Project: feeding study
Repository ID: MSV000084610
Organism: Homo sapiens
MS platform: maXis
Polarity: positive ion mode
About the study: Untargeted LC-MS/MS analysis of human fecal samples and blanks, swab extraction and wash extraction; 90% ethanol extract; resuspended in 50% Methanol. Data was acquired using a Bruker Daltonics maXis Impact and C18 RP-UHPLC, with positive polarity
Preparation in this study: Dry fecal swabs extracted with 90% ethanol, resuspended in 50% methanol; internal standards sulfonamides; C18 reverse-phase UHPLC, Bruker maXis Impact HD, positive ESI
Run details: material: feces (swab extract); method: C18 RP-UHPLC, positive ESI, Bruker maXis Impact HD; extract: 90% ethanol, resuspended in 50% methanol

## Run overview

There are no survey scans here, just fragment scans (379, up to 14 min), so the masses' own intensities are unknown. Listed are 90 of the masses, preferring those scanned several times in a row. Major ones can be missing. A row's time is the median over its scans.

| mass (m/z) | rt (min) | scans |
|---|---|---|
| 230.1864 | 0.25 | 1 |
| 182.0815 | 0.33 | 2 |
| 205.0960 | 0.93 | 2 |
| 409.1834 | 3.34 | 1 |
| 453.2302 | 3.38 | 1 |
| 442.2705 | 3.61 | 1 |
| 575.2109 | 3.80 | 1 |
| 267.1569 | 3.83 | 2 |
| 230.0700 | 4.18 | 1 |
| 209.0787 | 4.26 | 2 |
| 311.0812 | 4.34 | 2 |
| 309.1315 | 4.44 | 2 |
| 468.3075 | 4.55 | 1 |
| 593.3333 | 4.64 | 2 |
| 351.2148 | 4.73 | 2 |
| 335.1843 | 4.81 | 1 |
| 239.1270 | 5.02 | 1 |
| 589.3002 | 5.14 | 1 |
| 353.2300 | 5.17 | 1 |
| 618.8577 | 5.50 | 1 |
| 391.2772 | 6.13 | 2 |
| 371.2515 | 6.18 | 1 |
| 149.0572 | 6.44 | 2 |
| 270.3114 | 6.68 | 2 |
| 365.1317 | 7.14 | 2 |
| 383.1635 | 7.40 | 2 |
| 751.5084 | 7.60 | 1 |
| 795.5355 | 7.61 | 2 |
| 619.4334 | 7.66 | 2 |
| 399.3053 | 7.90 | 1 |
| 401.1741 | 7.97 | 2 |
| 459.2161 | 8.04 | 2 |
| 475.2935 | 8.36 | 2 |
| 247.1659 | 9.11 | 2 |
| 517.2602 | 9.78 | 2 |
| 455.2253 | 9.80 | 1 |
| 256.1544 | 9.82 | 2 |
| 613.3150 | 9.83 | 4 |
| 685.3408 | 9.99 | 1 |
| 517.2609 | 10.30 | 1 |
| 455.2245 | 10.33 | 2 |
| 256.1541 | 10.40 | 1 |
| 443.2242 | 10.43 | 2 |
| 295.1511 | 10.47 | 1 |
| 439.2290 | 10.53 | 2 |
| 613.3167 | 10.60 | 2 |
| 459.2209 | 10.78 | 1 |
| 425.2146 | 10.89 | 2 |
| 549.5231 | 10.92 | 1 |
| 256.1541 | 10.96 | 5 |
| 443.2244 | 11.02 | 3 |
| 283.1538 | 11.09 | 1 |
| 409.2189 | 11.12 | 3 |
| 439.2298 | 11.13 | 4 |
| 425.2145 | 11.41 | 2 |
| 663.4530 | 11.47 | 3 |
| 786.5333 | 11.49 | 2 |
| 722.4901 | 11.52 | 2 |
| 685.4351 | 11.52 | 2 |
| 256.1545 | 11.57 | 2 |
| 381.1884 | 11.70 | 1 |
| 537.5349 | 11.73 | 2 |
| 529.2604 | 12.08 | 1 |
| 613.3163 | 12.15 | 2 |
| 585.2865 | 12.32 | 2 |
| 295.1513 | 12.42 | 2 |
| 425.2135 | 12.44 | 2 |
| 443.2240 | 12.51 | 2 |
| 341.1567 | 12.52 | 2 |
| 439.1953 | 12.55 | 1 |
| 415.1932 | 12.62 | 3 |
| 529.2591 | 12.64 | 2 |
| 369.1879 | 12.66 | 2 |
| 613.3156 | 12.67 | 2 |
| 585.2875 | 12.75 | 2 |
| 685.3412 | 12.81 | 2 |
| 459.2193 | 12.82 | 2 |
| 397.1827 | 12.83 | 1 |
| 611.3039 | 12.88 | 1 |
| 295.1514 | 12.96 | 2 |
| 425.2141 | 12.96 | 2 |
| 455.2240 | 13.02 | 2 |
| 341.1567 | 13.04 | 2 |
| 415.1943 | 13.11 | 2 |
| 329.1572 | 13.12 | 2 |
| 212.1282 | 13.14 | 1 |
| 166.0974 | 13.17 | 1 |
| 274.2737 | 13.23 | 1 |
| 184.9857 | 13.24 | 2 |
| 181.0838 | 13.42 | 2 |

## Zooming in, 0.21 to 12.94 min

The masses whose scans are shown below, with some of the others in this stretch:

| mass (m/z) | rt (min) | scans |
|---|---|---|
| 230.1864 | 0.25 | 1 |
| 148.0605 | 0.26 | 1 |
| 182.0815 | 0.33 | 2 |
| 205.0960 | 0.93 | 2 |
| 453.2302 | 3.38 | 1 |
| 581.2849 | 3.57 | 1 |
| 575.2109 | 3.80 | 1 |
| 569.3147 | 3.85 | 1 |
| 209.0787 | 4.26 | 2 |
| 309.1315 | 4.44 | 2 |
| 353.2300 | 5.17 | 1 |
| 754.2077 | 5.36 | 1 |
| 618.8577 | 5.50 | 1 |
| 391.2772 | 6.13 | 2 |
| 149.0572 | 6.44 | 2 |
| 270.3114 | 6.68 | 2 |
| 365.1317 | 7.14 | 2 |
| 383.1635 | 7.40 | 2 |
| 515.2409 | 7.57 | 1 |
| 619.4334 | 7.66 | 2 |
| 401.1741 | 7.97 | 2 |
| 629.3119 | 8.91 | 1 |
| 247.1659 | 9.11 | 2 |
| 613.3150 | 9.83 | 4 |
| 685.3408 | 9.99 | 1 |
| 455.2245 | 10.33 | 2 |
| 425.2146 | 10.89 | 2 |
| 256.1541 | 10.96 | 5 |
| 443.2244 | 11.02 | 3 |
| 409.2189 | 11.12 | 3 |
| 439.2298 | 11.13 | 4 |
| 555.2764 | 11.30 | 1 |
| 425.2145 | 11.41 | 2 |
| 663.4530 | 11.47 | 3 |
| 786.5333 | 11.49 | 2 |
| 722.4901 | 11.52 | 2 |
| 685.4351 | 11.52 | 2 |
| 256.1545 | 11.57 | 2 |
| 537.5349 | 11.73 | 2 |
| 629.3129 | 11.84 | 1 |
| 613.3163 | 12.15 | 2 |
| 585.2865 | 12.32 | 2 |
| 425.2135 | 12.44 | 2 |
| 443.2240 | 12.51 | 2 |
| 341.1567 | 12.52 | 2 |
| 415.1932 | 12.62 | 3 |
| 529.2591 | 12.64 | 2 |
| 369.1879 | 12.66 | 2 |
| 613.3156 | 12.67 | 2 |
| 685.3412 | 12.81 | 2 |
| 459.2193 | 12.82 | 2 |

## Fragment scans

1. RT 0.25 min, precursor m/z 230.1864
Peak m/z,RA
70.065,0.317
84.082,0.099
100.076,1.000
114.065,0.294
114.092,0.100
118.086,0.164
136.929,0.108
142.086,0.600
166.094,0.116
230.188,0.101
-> C11H24N3O2+; most likely C11H23N3O2 as [M+H]+. No structure assigned.
Peaks: 70.065 = C4H8N+; 84.082 = C5H10N+; 100.076 = C5H10NO+; 114.065 = C4H8N3O+; 114.092 = C6H12NO+; 118.086 = C5H12NO2+; 142.086 = C7H12NO2+; 230.188 = C11H24N3O2+ precursor

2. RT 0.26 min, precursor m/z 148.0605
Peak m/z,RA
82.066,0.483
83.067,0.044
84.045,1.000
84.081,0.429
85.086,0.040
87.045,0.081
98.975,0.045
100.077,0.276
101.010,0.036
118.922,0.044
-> C5H9NO4, seen as [M+H]+; assigned to glutamic acid, NC(CCC(=O)O)C(=O)O.

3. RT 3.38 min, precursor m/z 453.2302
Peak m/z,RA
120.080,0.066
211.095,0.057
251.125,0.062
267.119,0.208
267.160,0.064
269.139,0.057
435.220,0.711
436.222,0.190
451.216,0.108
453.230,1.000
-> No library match. No formula scored well. Mass differences fit H2O to 435.220.

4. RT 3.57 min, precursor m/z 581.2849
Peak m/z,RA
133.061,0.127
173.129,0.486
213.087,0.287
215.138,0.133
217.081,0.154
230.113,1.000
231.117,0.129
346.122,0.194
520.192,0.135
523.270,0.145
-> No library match. No formula scored well.

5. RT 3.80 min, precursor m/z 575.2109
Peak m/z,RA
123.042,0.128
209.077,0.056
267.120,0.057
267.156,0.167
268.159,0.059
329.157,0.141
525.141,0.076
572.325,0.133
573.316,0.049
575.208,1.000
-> C27H36NaO12+; most likely C27H36O12 as [M+Na]+. No structure assigned. Another ion of the same compound would help confirm this.

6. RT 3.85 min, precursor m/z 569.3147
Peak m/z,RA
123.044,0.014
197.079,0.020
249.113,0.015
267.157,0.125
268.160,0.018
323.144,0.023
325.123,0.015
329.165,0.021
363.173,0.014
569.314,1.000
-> Likely dodecaethylene glycol, OCCOCCOCCOCCOCCOCCOCCOCCOCCOCCOCCOCCO (C24H50O13, [M+Na]+). Another ion of the same compound would help confirm this.
Peaks: 249.113 = C14H17O4+; 569.314 = C24H50NaO13+ precursor

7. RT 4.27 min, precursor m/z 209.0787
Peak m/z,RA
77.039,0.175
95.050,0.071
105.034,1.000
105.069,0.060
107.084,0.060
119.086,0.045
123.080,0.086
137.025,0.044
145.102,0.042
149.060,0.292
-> C11H13O4+; most likely C11H12O4 as [M+H]+. No structure assigned. This scan alone may not settle the call.
Peaks: 77.039 = C6H5+; 95.050 = C6H7O+; 105.034 = C7H5O+; 105.069 = C8H9+; 119.086 = C9H11+; 149.060 = C9H9O2+

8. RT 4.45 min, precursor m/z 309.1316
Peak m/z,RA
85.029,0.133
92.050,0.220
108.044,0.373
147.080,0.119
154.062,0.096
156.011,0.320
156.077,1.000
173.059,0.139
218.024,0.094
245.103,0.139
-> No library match. No formula scored well. Mass differences fit C6H10O5 to 147.080. By mass alone: 85.029 C4H5O2+.

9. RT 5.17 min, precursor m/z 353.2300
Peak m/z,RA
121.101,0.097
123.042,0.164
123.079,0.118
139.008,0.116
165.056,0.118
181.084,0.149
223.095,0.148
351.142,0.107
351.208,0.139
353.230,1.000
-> Tentative composition C20H33O5+. This scan alone may not settle the call.

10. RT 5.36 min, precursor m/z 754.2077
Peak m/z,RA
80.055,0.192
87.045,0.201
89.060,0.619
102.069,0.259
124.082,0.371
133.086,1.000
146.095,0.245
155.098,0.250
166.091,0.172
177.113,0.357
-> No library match. No formula scored well. By mass alone: 89.060 C4H9O2+, 87.045 C4H7O2+.

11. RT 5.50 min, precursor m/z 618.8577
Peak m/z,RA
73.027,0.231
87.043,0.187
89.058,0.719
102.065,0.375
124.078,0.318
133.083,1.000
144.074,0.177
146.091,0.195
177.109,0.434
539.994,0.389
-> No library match. No formula scored well. By mass alone: 146.091 C5H12N3O2+, 89.058 C4H9O2+, 87.043 C4H7O2+, 73.027 C3H5O2+.

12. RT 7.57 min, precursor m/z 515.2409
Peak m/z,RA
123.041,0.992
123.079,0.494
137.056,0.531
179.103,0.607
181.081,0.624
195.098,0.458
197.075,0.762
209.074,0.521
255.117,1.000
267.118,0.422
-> Tentative composition C21H35N6O9+. The call may need more than this one scan.

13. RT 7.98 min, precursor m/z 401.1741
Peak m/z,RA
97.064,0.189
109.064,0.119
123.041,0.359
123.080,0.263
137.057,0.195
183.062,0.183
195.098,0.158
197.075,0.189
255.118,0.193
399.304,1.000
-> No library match. No formula scored well.

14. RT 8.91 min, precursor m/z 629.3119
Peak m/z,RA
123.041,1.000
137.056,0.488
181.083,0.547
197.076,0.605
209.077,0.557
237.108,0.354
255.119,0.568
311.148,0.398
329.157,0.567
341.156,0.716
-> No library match. No formula scored well.

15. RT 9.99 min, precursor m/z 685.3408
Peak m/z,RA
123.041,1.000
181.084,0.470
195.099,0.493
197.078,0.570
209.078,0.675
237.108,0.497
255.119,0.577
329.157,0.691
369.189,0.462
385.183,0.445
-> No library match. Candidate ion formulas, none certain: C32H54NaO14+, score 0.10.

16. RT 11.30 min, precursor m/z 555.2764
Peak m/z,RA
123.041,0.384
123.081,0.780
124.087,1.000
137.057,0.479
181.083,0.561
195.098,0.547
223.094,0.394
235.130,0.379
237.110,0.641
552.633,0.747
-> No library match. No formula scored well.

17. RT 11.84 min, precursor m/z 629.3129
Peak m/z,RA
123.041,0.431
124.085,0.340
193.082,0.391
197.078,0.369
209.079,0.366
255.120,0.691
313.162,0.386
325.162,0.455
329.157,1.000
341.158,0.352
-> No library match. Candidate ion formulas, none certain: C29H50NaO13+, score 0.10.

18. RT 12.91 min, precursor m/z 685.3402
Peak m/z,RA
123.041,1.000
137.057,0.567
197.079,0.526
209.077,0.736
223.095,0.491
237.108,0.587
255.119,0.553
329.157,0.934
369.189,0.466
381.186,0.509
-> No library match. Candidate ion formulas, none certain: C32H54NaO14+, score 0.11.

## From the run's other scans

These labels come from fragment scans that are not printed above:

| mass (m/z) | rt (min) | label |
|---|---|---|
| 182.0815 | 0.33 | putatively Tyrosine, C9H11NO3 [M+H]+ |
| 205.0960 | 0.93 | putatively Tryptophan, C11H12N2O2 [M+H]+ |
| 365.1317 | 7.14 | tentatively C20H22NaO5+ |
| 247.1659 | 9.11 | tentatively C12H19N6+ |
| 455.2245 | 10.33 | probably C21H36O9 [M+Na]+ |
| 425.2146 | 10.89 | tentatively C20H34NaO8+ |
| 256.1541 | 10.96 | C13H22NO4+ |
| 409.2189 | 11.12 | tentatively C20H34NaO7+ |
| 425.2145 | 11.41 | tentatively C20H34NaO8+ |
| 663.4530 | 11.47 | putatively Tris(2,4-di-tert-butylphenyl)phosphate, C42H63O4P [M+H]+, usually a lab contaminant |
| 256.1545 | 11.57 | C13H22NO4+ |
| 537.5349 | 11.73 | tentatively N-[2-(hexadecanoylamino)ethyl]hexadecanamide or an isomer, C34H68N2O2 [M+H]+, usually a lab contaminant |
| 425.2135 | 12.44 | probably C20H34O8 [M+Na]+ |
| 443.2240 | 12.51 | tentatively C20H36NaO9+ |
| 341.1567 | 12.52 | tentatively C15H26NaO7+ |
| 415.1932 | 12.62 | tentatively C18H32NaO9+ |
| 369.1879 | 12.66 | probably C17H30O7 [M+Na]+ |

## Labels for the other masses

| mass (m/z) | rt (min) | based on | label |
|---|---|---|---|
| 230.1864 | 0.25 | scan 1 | probably C11H23N3O2 [M+H]+ |
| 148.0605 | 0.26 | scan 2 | likely glutamic acid, C5H9NO4 [M+H]+ |
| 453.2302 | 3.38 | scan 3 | unknown |
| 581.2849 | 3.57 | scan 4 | unknown |
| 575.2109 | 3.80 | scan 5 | probably C27H36O12 [M+Na]+ |
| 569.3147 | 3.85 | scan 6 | likely dodecaethylene glycol, C24H50O13 [M+Na]+, usually a lab contaminant |
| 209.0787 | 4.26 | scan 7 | probably C11H12O4 [M+H]+ |
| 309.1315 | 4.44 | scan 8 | unknown |
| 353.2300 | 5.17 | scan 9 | tentatively C20H33O5+ |
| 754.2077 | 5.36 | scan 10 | unknown |
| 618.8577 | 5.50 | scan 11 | unknown |
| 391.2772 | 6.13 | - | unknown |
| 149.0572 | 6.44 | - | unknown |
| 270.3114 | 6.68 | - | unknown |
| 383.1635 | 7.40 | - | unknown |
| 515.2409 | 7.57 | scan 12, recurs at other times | tentatively C21H35N6O9+ (perhaps background, or a peak's tail) |
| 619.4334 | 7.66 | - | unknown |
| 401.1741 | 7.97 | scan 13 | unknown |
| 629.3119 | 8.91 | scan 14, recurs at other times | unknown (perhaps background, or a peak's tail) |
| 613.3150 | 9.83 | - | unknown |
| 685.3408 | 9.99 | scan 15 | unknown |
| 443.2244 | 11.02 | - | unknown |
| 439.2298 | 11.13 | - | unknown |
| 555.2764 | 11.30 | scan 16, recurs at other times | unknown (perhaps background, or a peak's tail) |
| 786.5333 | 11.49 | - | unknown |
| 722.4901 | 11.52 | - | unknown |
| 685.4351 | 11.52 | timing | probably [M+Na]+ of the molecule that gives 663.4530 (putatively Tris(2,4-di-tert-butylphenyl)phosphate), usually a lab contaminant |
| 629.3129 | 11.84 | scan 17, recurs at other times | unknown (perhaps background, or a peak's tail) |
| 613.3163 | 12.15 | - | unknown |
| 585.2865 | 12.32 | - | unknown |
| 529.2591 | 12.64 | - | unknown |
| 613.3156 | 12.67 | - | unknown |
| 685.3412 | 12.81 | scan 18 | unknown |
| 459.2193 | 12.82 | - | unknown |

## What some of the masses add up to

- At 11.47 min, 2 masses probably come from one molecule, putatively Tris(2,4-di-tert-butylphenyl)phosphate (C42H63O4P), usually a lab contaminant: 663.4530 [M+H]+ and 685.4351 [M+Na]+.